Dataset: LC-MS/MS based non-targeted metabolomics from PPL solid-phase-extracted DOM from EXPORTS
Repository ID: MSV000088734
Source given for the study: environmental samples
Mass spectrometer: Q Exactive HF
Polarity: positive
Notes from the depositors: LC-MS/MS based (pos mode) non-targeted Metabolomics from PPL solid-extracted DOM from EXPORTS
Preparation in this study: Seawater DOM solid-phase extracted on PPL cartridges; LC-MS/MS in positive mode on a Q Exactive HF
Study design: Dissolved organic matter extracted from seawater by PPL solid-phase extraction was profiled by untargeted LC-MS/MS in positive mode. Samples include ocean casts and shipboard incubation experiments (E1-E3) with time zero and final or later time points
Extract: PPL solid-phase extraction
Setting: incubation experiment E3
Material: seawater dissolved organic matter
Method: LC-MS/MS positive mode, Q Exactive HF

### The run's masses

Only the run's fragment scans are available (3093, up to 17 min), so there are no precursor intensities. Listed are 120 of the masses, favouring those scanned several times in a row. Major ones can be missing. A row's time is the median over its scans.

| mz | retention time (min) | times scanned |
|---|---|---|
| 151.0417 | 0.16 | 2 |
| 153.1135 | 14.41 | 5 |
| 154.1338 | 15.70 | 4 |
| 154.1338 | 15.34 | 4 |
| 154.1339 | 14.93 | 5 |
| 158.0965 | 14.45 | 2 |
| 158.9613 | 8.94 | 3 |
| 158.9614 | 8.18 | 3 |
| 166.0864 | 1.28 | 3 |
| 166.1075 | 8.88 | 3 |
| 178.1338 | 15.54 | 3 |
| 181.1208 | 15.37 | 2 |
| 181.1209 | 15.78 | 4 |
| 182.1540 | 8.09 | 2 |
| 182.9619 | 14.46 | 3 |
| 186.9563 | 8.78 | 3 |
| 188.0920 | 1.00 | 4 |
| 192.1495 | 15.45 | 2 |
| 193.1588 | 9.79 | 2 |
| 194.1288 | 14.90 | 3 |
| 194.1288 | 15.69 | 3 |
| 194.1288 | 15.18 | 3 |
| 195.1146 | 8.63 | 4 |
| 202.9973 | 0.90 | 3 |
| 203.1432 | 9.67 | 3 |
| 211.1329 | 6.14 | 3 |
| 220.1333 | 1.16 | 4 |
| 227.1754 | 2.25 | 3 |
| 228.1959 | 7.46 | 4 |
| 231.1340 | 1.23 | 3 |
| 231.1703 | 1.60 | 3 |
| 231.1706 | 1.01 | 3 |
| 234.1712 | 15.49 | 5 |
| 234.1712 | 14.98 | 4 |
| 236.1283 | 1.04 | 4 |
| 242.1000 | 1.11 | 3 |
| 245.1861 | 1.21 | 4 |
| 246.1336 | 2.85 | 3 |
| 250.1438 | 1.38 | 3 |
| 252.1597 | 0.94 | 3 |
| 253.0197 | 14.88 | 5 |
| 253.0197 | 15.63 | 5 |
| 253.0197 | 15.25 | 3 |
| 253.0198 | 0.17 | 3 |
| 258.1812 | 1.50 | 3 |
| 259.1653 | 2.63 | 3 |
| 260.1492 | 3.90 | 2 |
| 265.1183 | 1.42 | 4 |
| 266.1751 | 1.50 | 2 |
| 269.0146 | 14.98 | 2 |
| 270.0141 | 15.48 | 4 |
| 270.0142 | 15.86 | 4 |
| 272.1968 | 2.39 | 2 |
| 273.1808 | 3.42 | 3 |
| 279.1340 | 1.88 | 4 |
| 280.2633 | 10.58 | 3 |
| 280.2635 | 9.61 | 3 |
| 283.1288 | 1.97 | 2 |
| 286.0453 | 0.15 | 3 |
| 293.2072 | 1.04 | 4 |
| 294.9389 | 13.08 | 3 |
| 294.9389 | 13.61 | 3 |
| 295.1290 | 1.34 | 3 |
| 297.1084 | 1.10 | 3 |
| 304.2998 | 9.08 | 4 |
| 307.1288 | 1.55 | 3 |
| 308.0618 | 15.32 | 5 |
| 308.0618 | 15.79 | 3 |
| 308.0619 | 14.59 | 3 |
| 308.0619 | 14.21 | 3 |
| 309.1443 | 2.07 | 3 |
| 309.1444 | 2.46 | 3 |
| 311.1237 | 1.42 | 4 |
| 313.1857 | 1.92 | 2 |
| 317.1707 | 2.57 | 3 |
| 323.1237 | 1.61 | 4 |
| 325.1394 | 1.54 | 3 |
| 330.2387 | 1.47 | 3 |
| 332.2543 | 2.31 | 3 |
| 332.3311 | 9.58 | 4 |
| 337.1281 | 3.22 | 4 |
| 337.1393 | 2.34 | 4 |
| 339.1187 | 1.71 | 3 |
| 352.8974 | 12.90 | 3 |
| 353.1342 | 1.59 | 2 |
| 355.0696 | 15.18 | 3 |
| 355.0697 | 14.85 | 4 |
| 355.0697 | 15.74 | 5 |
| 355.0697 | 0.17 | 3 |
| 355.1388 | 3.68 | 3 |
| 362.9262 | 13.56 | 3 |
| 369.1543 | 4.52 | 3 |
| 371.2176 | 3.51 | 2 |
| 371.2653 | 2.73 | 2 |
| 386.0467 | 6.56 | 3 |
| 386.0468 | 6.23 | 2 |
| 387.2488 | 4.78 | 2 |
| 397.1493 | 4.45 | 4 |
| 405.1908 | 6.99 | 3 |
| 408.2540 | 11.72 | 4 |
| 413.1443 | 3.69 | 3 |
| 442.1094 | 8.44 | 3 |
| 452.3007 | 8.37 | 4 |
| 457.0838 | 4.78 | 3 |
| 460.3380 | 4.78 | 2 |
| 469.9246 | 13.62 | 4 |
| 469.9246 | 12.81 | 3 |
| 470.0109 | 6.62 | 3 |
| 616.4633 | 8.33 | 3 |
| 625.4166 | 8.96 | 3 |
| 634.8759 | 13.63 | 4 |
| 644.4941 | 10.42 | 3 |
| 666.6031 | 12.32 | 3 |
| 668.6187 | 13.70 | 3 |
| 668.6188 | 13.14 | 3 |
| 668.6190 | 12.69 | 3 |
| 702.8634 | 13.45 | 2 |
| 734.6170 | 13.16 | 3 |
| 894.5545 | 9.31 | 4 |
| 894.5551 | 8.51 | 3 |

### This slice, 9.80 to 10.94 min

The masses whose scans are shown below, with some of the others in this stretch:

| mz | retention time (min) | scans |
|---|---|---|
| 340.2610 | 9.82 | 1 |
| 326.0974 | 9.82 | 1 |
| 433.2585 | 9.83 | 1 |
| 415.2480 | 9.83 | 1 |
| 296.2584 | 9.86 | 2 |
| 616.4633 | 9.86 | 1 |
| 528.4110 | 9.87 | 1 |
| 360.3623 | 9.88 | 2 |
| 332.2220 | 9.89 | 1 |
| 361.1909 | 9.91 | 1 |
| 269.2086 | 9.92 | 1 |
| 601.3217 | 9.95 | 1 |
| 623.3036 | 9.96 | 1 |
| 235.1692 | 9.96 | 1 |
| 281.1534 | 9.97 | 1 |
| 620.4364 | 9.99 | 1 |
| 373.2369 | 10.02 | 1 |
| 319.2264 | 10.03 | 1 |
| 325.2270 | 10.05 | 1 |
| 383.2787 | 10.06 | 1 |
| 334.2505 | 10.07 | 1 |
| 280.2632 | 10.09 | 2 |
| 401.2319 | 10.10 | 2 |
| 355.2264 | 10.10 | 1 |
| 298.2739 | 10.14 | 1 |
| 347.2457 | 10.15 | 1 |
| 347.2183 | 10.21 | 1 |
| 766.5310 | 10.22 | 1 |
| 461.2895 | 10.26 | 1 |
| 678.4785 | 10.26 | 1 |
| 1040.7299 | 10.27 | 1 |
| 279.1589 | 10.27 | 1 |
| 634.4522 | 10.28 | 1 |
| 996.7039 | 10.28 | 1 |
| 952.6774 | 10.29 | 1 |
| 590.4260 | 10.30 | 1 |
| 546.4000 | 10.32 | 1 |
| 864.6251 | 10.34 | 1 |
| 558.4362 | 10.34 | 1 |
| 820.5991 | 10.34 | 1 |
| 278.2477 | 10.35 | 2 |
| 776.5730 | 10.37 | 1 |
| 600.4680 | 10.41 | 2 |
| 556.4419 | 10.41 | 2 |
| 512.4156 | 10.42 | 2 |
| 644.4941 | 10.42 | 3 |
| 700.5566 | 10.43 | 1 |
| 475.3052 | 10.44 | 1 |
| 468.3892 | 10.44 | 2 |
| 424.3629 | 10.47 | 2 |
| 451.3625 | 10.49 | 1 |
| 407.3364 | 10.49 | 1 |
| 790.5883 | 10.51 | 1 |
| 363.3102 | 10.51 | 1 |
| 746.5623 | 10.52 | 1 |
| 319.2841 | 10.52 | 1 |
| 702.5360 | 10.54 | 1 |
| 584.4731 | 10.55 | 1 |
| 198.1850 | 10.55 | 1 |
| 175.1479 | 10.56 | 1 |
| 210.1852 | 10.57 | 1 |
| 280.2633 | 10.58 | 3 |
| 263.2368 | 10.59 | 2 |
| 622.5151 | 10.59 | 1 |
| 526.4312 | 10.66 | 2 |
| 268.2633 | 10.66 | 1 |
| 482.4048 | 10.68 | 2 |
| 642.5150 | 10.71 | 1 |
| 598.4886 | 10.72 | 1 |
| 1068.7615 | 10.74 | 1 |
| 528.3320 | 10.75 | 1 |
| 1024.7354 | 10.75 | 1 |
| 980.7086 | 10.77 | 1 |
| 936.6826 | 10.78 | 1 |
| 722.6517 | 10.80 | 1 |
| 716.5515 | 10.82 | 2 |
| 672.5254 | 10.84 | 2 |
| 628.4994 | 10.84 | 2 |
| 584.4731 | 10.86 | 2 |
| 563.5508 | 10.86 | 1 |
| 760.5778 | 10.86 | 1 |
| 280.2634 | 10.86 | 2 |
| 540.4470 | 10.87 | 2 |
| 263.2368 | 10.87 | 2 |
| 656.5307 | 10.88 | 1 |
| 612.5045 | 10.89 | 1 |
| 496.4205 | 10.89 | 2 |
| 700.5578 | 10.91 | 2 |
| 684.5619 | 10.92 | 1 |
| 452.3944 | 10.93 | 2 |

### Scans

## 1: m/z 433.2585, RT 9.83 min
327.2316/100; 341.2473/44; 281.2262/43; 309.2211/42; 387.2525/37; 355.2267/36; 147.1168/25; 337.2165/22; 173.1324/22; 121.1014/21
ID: C25H37O6+; most likely C25H36O6 as [M+H]+. No structure assigned.
Peak assignments:
- 121.1014 C9H13+
- 147.1168 C11H15+
- 173.1324 C13H17+
- 281.2262 C21H29+
- 337.2165 C23H29O2+

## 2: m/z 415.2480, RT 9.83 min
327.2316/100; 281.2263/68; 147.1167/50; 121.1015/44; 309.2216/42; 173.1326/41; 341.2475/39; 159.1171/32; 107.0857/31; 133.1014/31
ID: Appears at about the same time as scan 1, and together they fit one molecule, C25H36O6, as [M+H]+ there and [M+H-H2O]+ here. That would make the ion C25H35O5+.
Peak assignments:
- 107.0857 C8H11+
- 121.1015 C9H13+
- 133.1014 C10H13+
- 147.1167 C11H15+
- 159.1171 C12H15+
- 173.1326 C13H17+
- 281.2263 C21H29+
- 309.2216 C22H29O+
- 341.2475 C23H33O2+

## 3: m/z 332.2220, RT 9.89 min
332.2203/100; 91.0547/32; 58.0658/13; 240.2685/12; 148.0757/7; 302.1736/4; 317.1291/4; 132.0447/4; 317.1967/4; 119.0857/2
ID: Fragments with one fitting formula: 148.0757 C9H10NO+, 119.0857 C9H11+, 91.0547 C7H7+.

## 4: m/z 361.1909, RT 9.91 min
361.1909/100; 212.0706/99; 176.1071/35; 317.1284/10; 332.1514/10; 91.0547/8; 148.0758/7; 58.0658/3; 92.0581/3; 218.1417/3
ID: C23H25N2O2+; most likely C23H24N2O2 as [M+H]+. No structure assigned.
Peak assignments:
- 91.0547 C7H7+
- 148.0758 C9H10NO+
- 176.1071 C11H14NO+
- 212.0706 C13H10NO2+
- 317.1284 C20H17N2O2+
- 361.1909 C23H25N2O2+ precursor

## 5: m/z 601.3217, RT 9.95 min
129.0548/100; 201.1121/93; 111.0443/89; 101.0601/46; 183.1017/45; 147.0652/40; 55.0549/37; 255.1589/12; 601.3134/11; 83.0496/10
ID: Likely (AA-BD)3 cyclic, O=C1CCCCC(=O)OCCCCOC(=O)CCCCC(=O)OCCCCOC(=O)CCCCC(=O)OCCCCO1 (C30H48O12, [M+H]+). Class: Carboxylic acids and derivatives.
Structure candidates for C30H48O12 [M+H]+, most likely first:
- (AA-BD)3 cyclic, O=C1CCCCC(=O)OCCCCOC(=O)CCCCC(=O)OCCCCOC(=O)CCCCC(=O)OCCCCO1, p=0.80
- not listed, p=0.20
Peak assignments:
- 55.0549 C4H7+
- 83.0496 C5H7O+
- 101.0601 C5H9O2+
- 111.0443 C6H7O2+
- 129.0548 C6H9O3+
- 147.0652 C6H11O4+
- 183.1017 C10H15O3+
- 201.1121 C10H17O4+
- 255.1589 C14H23O4+

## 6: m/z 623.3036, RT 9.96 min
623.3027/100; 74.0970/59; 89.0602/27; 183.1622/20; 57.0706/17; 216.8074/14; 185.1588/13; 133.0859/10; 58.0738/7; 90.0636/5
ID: Appears at about the same time as scan 5, and together they fit one molecule, C30H48O12, as [M+H]+ there and [M+Na]+ here. The ion is then C30H48NaO12+.

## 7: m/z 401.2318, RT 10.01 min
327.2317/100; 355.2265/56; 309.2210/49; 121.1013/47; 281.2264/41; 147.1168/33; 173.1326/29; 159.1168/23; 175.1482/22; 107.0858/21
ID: The ion is C24H33O5+.
Structure candidates, most likely first:
- CC(C)C1=CC23CCC4C(C)(C(=O)O)CCCC4(C)C2CC1C1C(=O)OC(=O)C13 as [M+H]+, p=0.10
- CC(C)C1=CC23CCC4C(C)(C(=O)O)CCCC4(C)C2CC1C(C(=O)O)C3C(=O)O as [M+H-H2O]+, p=0.09
- not listed, p=0.81
Peak assignments:
- 107.0858 C8H11+
- 121.1013 C9H13+
- 147.1168 C11H15+
- 159.1168 C12H15+
- 173.1326 C13H17+
- 175.1482 C13H19+
- 281.2264 C21H29+

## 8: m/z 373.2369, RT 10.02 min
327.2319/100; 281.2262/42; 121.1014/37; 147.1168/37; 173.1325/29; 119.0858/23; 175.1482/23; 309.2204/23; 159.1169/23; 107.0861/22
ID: Precursor loses CH2O2 to 327.2319. Fragments with one fitting formula: 173.1325 C13H17+, 159.1169 C12H15+, 147.1168 C11H15+, 121.1014 C9H13+, 119.0858 C9H11+, 107.0861 C8H11+.

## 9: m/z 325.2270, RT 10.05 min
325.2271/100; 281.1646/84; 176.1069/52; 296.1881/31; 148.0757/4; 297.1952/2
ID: The ion is C21H29N2O+.

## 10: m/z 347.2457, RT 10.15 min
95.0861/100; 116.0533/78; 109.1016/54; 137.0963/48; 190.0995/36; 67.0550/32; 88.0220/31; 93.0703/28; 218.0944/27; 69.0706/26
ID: Fragments with one fitting formula: 137.0963 C9H13O+, 109.1016 C8H13+, 95.0861 C7H11+, 93.0703 C7H9+.

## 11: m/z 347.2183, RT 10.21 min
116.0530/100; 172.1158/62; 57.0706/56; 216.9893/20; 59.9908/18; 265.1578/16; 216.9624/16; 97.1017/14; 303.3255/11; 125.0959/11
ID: Fragments with one fitting formula: 97.1017 C7H13+.

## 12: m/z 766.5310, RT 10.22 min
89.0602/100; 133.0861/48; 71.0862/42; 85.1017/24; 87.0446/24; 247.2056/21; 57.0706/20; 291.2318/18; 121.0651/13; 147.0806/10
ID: Tentatively CCCCCCCCCc1ccc(OCCOCCOCCOCCOCCOCCOCCOCCOCCOCCOCCOCCO)cc1 or a related isomer (C39H72O13, [M+NH4]+).
Structure candidates for C39H72O13 [M+NH4]+, most likely first:
- CCCCCCCCCc1ccc(OCCOCCOCCOCCOCCOCCOCCOCCOCCOCCOCCOCCO)cc1, p=0.33
- CCCCCCC(C)(C)c1ccc(OCCOCCOCCOCCOCCOCCOCCOCCOCCOCCOCCOCCO)cc1, p=0.04
- not listed, p=0.63
Peak assignments:
- 57.0706 C4H9+
- 71.0862 C5H11+
- 85.1017 C6H13+
- 87.0446 C4H7O2+
- 89.0602 C4H9O2+
- 121.0651 C8H9O+
- 133.0861 C6H13O3+
- 147.0806 C10H11O+
- 247.2056 C17H27O+
- 291.2318 C19H31O2+

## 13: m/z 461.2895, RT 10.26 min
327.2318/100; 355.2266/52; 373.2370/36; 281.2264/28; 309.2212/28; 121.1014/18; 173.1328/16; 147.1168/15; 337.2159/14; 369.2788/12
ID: The ion is C27H41O6+.

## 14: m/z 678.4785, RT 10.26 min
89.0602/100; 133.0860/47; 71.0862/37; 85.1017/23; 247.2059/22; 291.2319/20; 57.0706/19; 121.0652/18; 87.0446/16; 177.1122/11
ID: Tentatively CCCCCCCCCc1ccc(OCCOCCOCCOCCOCCOCCOCCOCCOCCOCCO)cc1 or a related isomer (C35H64O11, [M+NH4]+).
Structure candidates for C35H64O11 [M+NH4]+, most likely first:
- CCCCCCCCCc1ccc(OCCOCCOCCOCCOCCOCCOCCOCCOCCOCCO)cc1, p=0.17
- CCCCCCC(C)(C)c1ccc(OCCOCCOCCOCCOCCOCCOCCOCCOCCOCCO)cc1, p=0.14
- CC(C)CC(C)CC(C)c1ccc(OCCOCCOCCOCCOCCOCCOCCOCCOCCOCCO)cc1, p=0.06
- not listed, p=0.63
Peak assignments:
- 57.0706 C4H9+
- 71.0862 C5H11+
- 85.1017 C6H13+
- 87.0446 C4H7O2+
- 89.0602 C4H9O2+
- 121.0652 C8H9O+
- 133.0860 C6H13O3+
- 177.1122 C8H17O4+
- 247.2059 C17H27O+
- 291.2319 C19H31O2+

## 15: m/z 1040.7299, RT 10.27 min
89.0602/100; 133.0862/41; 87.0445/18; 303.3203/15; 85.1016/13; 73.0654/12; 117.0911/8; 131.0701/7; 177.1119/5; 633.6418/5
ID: Tentative composition C50H106NO20+.
Structure candidates for C50H102O20 [M+NH4]+, most likely first:
- CCCCCCCCCCCCOCCOCCOCCOCCOCCOCCOCCOCCOCCOCCOCCOCCOCCOCCOCCOCCOCCOCCOCCO, p=0.52
- not listed, p=0.48
Peak assignments:
- 73.0654 C4H9O+
- 85.1016 C6H13+
- 87.0445 C4H7O2+
- 89.0602 C4H9O2+
- 117.0911 C6H13O2+
- 131.0701 C6H11O3+
- 133.0862 C6H13O3+
- 177.1119 C8H17O4+

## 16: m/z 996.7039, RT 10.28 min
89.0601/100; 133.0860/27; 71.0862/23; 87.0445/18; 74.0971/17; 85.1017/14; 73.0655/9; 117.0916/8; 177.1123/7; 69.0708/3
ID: C48H102NO19+; most likely C48H98O19 as [M+NH4]+. No structure assigned.
Peak assignments:
- 71.0862 C5H11+
- 73.0655 C4H9O+
- 85.1017 C6H13+
- 87.0445 C4H7O2+
- 89.0601 C4H9O2+
- 117.0916 C6H13O2+
- 133.0860 C6H13O3+
- 177.1123 C8H17O4+

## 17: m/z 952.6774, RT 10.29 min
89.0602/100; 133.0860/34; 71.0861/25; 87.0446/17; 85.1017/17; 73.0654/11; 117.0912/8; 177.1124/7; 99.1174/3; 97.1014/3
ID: Tentatively CCCCCCCCCCCCOCCOCCOCCOCCOCCOCCOCCOCCOCCOCCOCCOCCOCCOCCOCCOCCOCCO or a related isomer (C46H94O18, [M+NH4]+).
Peak assignments:
- 71.0861 C5H11+
- 73.0654 C4H9O+
- 85.1017 C6H13+
- 87.0446 C4H7O2+
- 89.0602 C4H9O2+
- 117.0912 C6H13O2+
- 133.0860 C6H13O3+
- 177.1124 C8H17O4+

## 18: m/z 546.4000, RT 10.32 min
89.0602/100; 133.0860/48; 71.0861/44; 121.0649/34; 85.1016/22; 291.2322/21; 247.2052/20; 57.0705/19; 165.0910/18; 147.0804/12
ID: Tentatively CCCCCCCCCc1ccc(OCCOCCOCCOCCOCCOCCOCCO)cc1 (C29H52O8, [M+NH4]+). Class: Phenol ethers.
Structure candidates for C29H52O8 [M+NH4]+, most likely first:
- CCCCCCCCCc1ccc(OCCOCCOCCOCCOCCOCCOCCO)cc1, p=0.54
- CCCCCCC(C)(C)c1ccc(OCCOCCOCCOCCOCCOCCOCCO)cc1, p=0.09
- CCC(C)CCC(CC)c1ccc(OCCOCCOCCOCCOCCOCCOCCO)cc1, p=0.04
- not listed, p=0.33
Peak assignments:
- 57.0705 C4H9+
- 71.0861 C5H11+
- 85.1016 C6H13+
- 121.0649 C8H9O+
- 147.0804 C10H11O+
- 165.0910 C10H13O2+
- 291.2322 C19H31O2+

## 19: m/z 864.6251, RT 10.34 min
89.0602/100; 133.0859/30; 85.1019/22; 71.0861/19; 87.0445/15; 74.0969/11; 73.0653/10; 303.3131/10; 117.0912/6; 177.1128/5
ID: C42H90NO16+; most likely C42H86O16 as [M+NH4]+. No structure assigned. Class: Organooxygen compounds.
Peak assignments:
- 71.0861 C5H11+
- 73.0653 C4H9O+
- 85.1019 C6H13+
- 87.0445 C4H7O2+
- 89.0602 C4H9O2+
- 117.0912 C6H13O2+
- 133.0859 C6H13O3+
- 177.1128 C8H17O4+

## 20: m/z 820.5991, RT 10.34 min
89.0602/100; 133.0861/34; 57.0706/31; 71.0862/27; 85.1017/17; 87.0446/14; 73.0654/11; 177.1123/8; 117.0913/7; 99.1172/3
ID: C40H86NO15+; most likely C40H82O15 as [M+NH4]+. No structure assigned.
Structure candidates for C40H82O15 [M+NH4]+, most likely first:
- CCCCCCCCCCCCOCCOCCOCCOCCOCCOCCOCCOCCOCCOCCOCCOCCOCCOCCO, p=0.42
- not listed, p=0.58
Peak assignments:
- 57.0706 C4H9+
- 71.0862 C5H11+
- 73.0654 C4H9O+
- 85.1017 C6H13+
- 87.0446 C4H7O2+
- 89.0602 C4H9O2+
- 117.0913 C6H13O2+
- 133.0861 C6H13O3+
- 177.1123 C8H17O4+

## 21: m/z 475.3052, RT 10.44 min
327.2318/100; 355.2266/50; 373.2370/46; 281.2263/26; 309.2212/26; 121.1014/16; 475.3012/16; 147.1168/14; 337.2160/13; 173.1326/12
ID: C28H43O6+; most likely C28H42O6 as [M+H]+. No structure assigned.

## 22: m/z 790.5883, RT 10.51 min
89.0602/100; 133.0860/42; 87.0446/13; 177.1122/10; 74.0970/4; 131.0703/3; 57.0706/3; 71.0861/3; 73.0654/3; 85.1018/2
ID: Tentative composition C39H84NO14+.
Structure candidates for C39H80O14 [M+NH4]+, most likely first:
- CCCCCCCCCCCCCOCCOCCOCCOCCOCCOCCOCCOCCOCCOCCOCCOCCOCCO, p=0.47
- not listed, p=0.53
Peak assignments:
- 87.0446 C4H7O2+
- 89.0602 C4H9O2+
- 133.0860 C6H13O3+
- 177.1122 C8H17O4+

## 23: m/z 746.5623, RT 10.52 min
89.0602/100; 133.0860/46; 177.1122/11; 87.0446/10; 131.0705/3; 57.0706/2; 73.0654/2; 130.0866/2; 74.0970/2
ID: C37H80NO13+; most likely C37H76O13 as [M+NH4]+. No structure assigned. Class: Organooxygen compounds.
Structure candidates for C37H76O13 [M+NH4]+, most likely first:
- CCCCCCCCCCCCCOCCOCCOCCOCCOCCOCCOCCOCCOCCOCCOCCOCCO, p=0.46
- CC(C)CCCCCCCCCCOCCOCCOCCOCCOCCOCCOCCOCCOCCOCCOCCOCCO, p=0.04
- not listed, p=0.50
Peak assignments:
- 87.0446 C4H7O2+
- 89.0602 C4H9O2+
- 133.0860 C6H13O3+
- 177.1122 C8H17O4+

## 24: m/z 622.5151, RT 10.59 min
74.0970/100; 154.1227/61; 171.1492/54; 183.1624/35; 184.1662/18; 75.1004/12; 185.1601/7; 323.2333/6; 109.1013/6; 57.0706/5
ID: C36H68N3O5+; most likely C36H67N3O5 as [M+H]+. No structure assigned. Another ion of the same compound would help confirm this.
Peak assignments:
- 57.0706 C4H9+
- 74.0970 C4H12N+
- 109.1013 C8H13+
- 154.1227 C9H16NO+
- 171.1492 C9H19N2O+
- 323.2333 C18H31N2O3+

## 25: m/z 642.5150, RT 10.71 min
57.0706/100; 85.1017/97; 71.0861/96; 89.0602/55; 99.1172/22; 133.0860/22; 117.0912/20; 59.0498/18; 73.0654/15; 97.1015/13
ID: C33H72NO10+; most likely C33H68O10 as [M+NH4]+. No structure assigned. Class: Organooxygen compounds.
Structure candidates for C33H68O10 [M+NH4]+, most likely first:
- CCCCCCCCCCCCOCC(C)OCC(C)OCC(C)OCCOCCOCCOCCOCCOCCO, p=0.15
- CCCCCCCCCCCCCOCC(C)OCC(C)OCCOCCOCCOCCOCCOCCOCCO, p=0.06
- not listed, p=0.79
Peak assignments:
- 57.0706 C4H9+
- 59.0498 C3H7O+
- 71.0861 C5H11+
- 73.0654 C4H9O+
- 85.1017 C6H13+
- 89.0602 C4H9O2+
- 97.1015 C7H13+
- 99.1172 C7H15+
- 117.0912 C6H13O2+
- 133.0860 C6H13O3+

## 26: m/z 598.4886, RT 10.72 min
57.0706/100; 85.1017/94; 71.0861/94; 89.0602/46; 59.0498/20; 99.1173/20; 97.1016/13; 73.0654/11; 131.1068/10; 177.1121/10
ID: C31H68NO9+; most likely C31H64O9 as [M+NH4]+. No structure assigned. Class: Organooxygen compounds.
Structure candidates for C31H64O9 [M+NH4]+, most likely first:
- CCCCCCCCCCCCOCC(C)OCC(C)OCC(C)OCCOCCOCCOCCOCCO, p=0.20
- CCCCCCCCCCCCCCCOCCOCCOCCOCCOCCOCCOCCOCCO, p=0.12
- CCCCCCCCCCCCCOCC(C)OCC(C)OCCOCCOCCOCCOCCOCCO, p=0.06
- not listed, p=0.62
Peak assignments:
- 57.0706 C4H9+
- 59.0498 C3H7O+
- 71.0861 C5H11+
- 73.0654 C4H9O+
- 85.1017 C6H13+
- 97.1016 C7H13+
- 99.1173 C7H15+
- 131.1068 C7H15O2+

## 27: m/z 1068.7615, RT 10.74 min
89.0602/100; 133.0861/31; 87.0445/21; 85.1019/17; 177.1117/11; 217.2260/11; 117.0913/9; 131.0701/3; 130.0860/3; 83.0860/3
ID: Tentatively CCCCCCCCCCCCCCOCCOCCOCCOCCOCCOCCOCCOCCOCCOCCOCCOCCOCCOCCOCCOCCOCCOCCOCCO or a related isomer (C52H106O20, [M+NH4]+).
Structure candidates for C52H106O20 [M+NH4]+, most likely first:
- CCCCCCCCCCCCCCOCCOCCOCCOCCOCCOCCOCCOCCOCCOCCOCCOCCOCCOCCOCCOCCOCCOCCOCCO, p=0.34
- not listed, p=0.66
Peak assignments:
- 85.1019 C6H13+
- 87.0445 C4H7O2+
- 89.0602 C4H9O2+
- 117.0913 C6H13O2+
- 133.0861 C6H13O3+
- 177.1117 C8H17O4+

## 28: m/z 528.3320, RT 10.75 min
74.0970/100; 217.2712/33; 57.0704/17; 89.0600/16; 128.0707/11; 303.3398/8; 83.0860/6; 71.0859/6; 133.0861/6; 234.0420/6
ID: Fragments with one fitting formula: 133.0861 C6H13O3+, 128.0707 C6H10NO2+, 89.0600 C4H9O2+, 83.0860 C6H11+, 74.0970 C4H12N+, 71.0859 C5H11+, 57.0704 C4H9+.

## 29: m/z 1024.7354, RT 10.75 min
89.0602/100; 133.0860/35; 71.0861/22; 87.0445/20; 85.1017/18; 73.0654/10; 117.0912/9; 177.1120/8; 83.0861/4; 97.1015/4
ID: Tentatively CCCCCCCCCCCCCCOCCOCCOCCOCCOCCOCCOCCOCCOCCOCCOCCOCCOCCOCCOCCOCCOCCOCCO or a related isomer (C50H102O19, [M+NH4]+).
Structure candidates for C50H102O19 [M+NH4]+, most likely first:
- CCCCCCCCCCCCCCOCCOCCOCCOCCOCCOCCOCCOCCOCCOCCOCCOCCOCCOCCOCCOCCOCCOCCO, p=0.33
- not listed, p=0.67
Peak assignments:
- 71.0861 C5H11+
- 73.0654 C4H9O+
- 83.0861 C6H11+
- 85.1017 C6H13+
- 87.0445 C4H7O2+
- 89.0602 C4H9O2+
- 97.1015 C7H13+
- 117.0912 C6H13O2+
- 133.0860 C6H13O3+
- 177.1120 C8H17O4+

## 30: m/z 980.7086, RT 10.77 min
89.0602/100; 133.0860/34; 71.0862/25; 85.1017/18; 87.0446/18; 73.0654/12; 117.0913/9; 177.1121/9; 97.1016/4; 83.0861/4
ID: Tentatively CCCCCCCCCCCCCCOCCOCCOCCOCCOCCOCCOCCOCCOCCOCCOCCOCCOCCOCCOCCOCCOCCO or a related isomer (C48H98O18, [M+NH4]+).
Structure candidates for C48H98O18 [M+NH4]+, most likely first:
- CCCCCCCCCCCCCCOCCOCCOCCOCCOCCOCCOCCOCCOCCOCCOCCOCCOCCOCCOCCOCCOCCO, p=0.30
- not listed, p=0.70
Peak assignments:
- 71.0862 C5H11+
- 73.0654 C4H9O+
- 85.1017 C6H13+
- 87.0446 C4H7O2+
- 89.0602 C4H9O2+
- 117.0913 C6H13O2+
- 133.0860 C6H13O3+
- 177.1121 C8H17O4+

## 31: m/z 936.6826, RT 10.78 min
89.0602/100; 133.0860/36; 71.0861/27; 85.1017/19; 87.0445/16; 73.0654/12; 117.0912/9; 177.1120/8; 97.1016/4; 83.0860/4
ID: Tentatively CCCCCCCCCCCCCCOCCOCCOCCOCCOCCOCCOCCOCCOCCOCCOCCOCCOCCOCCOCCOCCO or a related isomer (C46H94O17, [M+NH4]+). Class: Organooxygen compounds.
Structure candidates for C46H94O17 [M+NH4]+, most likely first:
- CCCCCCCCCCCCCCOCCOCCOCCOCCOCCOCCOCCOCCOCCOCCOCCOCCOCCOCCOCCOCCO, p=0.41
- not listed, p=0.59
Peak assignments:
- 71.0861 C5H11+
- 73.0654 C4H9O+
- 85.1017 C6H13+
- 87.0445 C4H7O2+
- 89.0602 C4H9O2+
- 117.0912 C6H13O2+
- 133.0860 C6H13O3+
- 177.1120 C8H17O4+

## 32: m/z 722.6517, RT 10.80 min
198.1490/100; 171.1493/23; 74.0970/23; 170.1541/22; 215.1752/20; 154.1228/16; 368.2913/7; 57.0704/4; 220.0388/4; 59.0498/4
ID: Formula candidates: C45H85N3NaO2+ 0.41. Fragments with one fitting formula: 171.1493 C9H19N2O+, 170.1541 C10H20NO+, 154.1228 C9H16NO+, 74.0970 C4H12N+.

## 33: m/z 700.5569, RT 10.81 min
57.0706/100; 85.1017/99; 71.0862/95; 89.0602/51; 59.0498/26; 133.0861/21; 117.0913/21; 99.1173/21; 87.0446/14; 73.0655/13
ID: C36H78NO11+; most likely C36H74O11 as [M+NH4]+. No structure assigned. Class: Organooxygen compounds.
Peak assignments:
- 57.0706 C4H9+
- 59.0498 C3H7O+
- 71.0862 C5H11+
- 73.0655 C4H9O+
- 85.1017 C6H13+
- 87.0446 C4H7O2+
- 89.0602 C4H9O2+
- 99.1173 C7H15+
- 117.0913 C6H13O2+
- 133.0861 C6H13O3+

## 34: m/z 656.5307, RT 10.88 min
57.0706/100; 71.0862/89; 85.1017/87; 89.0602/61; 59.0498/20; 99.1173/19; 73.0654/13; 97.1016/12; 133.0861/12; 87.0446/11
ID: Tentatively CCCCCCCCCCCCCCCCOCCOCCOCCOCCOCCOCCOCCOCCOCCO or a related isomer (C34H70O10, [M+NH4]+). Class: Organooxygen compounds.
Peak assignments:
- 57.0706 C4H9+
- 59.0498 C3H7O+
- 71.0862 C5H11+
- 73.0654 C4H9O+
- 85.1017 C6H13+
- 87.0446 C4H7O2+
- 97.1016 C7H13+
- 99.1173 C7H15+

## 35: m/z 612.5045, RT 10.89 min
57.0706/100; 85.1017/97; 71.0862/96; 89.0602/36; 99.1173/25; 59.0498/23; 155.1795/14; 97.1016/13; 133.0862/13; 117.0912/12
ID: Tentatively CCCCCCCCCCCCOCC(C)OCC(C)OCC(C)OCC(C)OCCOCCOCCOCCO or a related isomer (C32H66O9, [M+NH4]+). Class: Organooxygen compounds.
Peak assignments:
- 57.0706 C4H9+
- 59.0498 C3H7O+
- 71.0862 C5H11+
- 85.1017 C6H13+
- 97.1016 C7H13+
- 99.1173 C7H15+
- 117.0912 C6H13O2+
- 155.1795 C11H23+

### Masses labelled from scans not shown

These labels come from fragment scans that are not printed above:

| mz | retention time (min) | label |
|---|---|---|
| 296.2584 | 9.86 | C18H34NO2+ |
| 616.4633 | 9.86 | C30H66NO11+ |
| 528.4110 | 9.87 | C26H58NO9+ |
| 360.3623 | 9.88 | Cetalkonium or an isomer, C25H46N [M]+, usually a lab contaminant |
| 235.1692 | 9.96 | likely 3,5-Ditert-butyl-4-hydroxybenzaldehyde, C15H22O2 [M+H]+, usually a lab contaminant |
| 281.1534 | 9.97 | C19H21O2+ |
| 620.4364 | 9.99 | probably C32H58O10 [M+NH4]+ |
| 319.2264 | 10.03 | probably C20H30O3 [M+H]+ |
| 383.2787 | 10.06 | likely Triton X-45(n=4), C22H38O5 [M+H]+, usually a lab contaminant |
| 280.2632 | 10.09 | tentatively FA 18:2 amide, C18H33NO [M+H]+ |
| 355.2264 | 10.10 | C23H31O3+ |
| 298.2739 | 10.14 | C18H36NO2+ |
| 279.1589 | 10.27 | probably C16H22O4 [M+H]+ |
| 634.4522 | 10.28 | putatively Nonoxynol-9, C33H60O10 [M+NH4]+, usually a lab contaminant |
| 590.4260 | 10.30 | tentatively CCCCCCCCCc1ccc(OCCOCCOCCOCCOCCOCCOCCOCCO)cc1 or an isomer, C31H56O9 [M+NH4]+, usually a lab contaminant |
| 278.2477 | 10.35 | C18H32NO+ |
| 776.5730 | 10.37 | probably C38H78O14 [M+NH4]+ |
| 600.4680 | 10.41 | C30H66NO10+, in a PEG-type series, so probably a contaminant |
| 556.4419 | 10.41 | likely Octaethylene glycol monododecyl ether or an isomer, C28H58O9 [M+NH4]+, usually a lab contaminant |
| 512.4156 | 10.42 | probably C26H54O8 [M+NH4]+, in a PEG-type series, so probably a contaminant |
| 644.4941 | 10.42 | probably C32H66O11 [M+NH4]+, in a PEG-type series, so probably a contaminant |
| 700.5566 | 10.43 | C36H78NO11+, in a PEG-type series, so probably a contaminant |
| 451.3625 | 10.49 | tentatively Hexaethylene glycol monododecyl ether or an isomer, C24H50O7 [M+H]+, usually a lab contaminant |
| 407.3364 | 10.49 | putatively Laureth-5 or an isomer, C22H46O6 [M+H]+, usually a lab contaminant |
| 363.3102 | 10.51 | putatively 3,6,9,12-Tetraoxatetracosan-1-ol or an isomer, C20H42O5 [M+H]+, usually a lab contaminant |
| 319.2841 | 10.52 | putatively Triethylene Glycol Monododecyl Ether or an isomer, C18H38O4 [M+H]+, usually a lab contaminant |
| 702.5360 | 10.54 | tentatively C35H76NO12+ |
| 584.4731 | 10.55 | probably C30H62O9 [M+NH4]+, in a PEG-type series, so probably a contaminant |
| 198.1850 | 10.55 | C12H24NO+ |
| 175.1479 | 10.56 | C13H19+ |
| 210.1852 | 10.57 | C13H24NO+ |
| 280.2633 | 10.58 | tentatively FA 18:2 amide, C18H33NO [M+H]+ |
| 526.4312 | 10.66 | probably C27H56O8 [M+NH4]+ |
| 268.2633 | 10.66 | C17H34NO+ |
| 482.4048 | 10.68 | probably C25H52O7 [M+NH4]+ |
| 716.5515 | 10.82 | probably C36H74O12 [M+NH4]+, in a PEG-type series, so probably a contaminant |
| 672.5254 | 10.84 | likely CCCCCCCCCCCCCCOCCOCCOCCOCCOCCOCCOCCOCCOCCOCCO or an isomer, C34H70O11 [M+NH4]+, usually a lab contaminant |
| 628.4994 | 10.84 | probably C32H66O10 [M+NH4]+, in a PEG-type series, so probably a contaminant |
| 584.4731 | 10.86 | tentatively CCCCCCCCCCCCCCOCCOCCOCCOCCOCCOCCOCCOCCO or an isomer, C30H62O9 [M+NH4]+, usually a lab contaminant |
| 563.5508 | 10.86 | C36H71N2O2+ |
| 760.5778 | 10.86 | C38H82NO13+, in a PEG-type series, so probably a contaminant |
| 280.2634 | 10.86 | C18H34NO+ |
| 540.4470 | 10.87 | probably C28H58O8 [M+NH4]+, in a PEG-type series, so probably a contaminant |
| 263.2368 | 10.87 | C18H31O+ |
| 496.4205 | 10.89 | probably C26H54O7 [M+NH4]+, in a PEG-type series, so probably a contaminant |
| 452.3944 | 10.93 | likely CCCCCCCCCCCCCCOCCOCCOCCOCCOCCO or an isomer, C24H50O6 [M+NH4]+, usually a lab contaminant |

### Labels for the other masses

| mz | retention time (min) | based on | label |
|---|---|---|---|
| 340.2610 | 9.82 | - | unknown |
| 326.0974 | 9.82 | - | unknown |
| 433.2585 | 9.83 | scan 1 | probably C25H36O6 [M+H]+ |
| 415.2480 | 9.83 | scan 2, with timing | probably [M+H-H2O]+ of the molecule that gives 433.2585 (C25H36O6) |
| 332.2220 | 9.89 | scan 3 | unknown |
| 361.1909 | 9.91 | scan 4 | probably C23H24N2O2 [M+H]+ |
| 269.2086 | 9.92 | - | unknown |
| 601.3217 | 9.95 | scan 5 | likely (AA-BD)3 cyclic, C30H48O12 [M+H]+, usually a lab contaminant |
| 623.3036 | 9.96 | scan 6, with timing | probably [M+Na]+ of the molecule that gives 601.3217 (likely (AA-BD)3 cyclic), usually a lab contaminant |
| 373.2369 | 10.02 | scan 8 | unknown |
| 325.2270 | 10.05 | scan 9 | probably C21H29N2O+ |
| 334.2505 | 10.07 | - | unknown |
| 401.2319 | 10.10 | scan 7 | C24H33O5+ |
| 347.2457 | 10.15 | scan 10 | unknown |
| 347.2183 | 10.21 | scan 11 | unknown |
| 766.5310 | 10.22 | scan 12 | tentatively CCCCCCCCCc1ccc(OCCOCCOCCOCCOCCOCCOCCOCCOCCOCCOCCOCCO)cc1 or an isomer, C39H72O13 [M+NH4]+, usually a lab contaminant |
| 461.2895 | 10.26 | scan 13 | probably C27H41O6+ |
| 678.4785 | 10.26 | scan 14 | tentatively CCCCCCCCCc1ccc(OCCOCCOCCOCCOCCOCCOCCOCCOCCOCCO)cc1 or an isomer, C35H64O11 [M+NH4]+, usually a lab contaminant |
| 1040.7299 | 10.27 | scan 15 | tentatively C50H106NO20+ |
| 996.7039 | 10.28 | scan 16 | probably C48H98O19 [M+NH4]+ |
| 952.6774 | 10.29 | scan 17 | tentatively CCCCCCCCCCCCOCCOCCOCCOCCOCCOCCOCCOCCOCCOCCOCCOCCOCCOCCOCCOCCOCCO or an isomer, C46H94O18 [M+NH4]+, usually a lab contaminant |
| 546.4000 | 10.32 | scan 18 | tentatively CCCCCCCCCc1ccc(OCCOCCOCCOCCOCCOCCOCCO)cc1, C29H52O8 [M+NH4]+, usually a lab contaminant |
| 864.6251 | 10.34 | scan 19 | probably C42H86O16 [M+NH4]+ |
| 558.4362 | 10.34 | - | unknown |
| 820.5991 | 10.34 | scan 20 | probably C40H82O15 [M+NH4]+ |
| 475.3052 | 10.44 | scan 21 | probably C28H42O6 [M+H]+ |
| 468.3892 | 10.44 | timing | probably [M+NH4]+ of the molecule that gives 451.3625 (tentatively Hexaethylene glycol monododecyl ether or an isomer), usually a lab contaminant |
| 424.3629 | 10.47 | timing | probably [M+NH4]+ of the molecule that gives 407.3364 (putatively Laureth-5 or an isomer), usually a lab contaminant |
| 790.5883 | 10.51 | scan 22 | tentatively C39H84NO14+ |
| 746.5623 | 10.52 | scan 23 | probably C37H76O13 [M+NH4]+ |
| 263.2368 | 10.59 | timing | probably [M+H-NH3]+ of the molecule that gives 280.2633 (tentatively FA 18:2 amide) |
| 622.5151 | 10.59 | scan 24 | probably C36H67N3O5 [M+H]+ |
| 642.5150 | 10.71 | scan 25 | probably C33H68O10 [M+NH4]+ |
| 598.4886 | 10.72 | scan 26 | probably C31H64O9 [M+NH4]+ |
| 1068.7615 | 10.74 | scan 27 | tentatively CCCCCCCCCCCCCCOCCOCCOCCOCCOCCOCCOCCOCCOCCOCCOCCOCCOCCOCCOCCOCCOCCOCCOCCO or an isomer, C52H106O20 [M+NH4]+, usually a lab contaminant |
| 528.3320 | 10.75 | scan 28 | unknown |
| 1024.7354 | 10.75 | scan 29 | tentatively CCCCCCCCCCCCCCOCCOCCOCCOCCOCCOCCOCCOCCOCCOCCOCCOCCOCCOCCOCCOCCOCCOCCO or an isomer, C50H102O19 [M+NH4]+, usually a lab contaminant |
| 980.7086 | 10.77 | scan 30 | tentatively CCCCCCCCCCCCCCOCCOCCOCCOCCOCCOCCOCCOCCOCCOCCOCCOCCOCCOCCOCCOCCOCCO or an isomer, C48H98O18 [M+NH4]+, usually a lab contaminant |
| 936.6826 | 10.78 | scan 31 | tentatively CCCCCCCCCCCCCCOCCOCCOCCOCCOCCOCCOCCOCCOCCOCCOCCOCCOCCOCCOCCOCCO or an isomer, C46H94O17 [M+NH4]+, usually a lab contaminant |
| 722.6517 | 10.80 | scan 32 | unknown |
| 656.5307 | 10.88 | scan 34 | tentatively CCCCCCCCCCCCCCCCOCCOCCOCCOCCOCCOCCOCCOCCOCCO or an isomer, C34H70O10 [M+NH4]+, usually a lab contaminant |
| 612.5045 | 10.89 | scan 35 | tentatively CCCCCCCCCCCCOCC(C)OCC(C)OCC(C)OCC(C)OCCOCCOCCOCCO or an isomer, C32H66O9 [M+NH4]+, usually a lab contaminant |
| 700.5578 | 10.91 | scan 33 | probably C36H74O11 [M+NH4]+, in a PEG-type series, so probably a contaminant |
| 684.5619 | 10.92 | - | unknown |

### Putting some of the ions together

- At 9.83 min, 2 masses probably come from one molecule, C25H36O6: 433.2585 [M+H]+ and 415.2480 [M+H-H2O]+.
- At 9.95 min, 2 masses probably come from one molecule, likely (AA-BD)3 cyclic (C30H48O12), usually a lab contaminant: 601.3217 [M+H]+ and 623.3036 [M+Na]+.
- At 10.49 min, 2 masses probably come from one molecule, tentatively Hexaethylene glycol monododecyl ether or an isomer (C24H50O7), usually a lab contaminant: 451.3625 [M+H]+ and 468.3892 [M+NH4]+.
- At 10.49 min, 2 masses probably come from one molecule, putatively Laureth-5 or an isomer (C22H46O6), usually a lab contaminant: 407.3364 [M+H]+ and 424.3629 [M+NH4]+.
- At 10.58 min, 2 masses probably come from one molecule, tentatively FA 18:2 amide (C18H33NO): 280.2633 [M+H]+ and 263.2368 [M+H-NH3]+.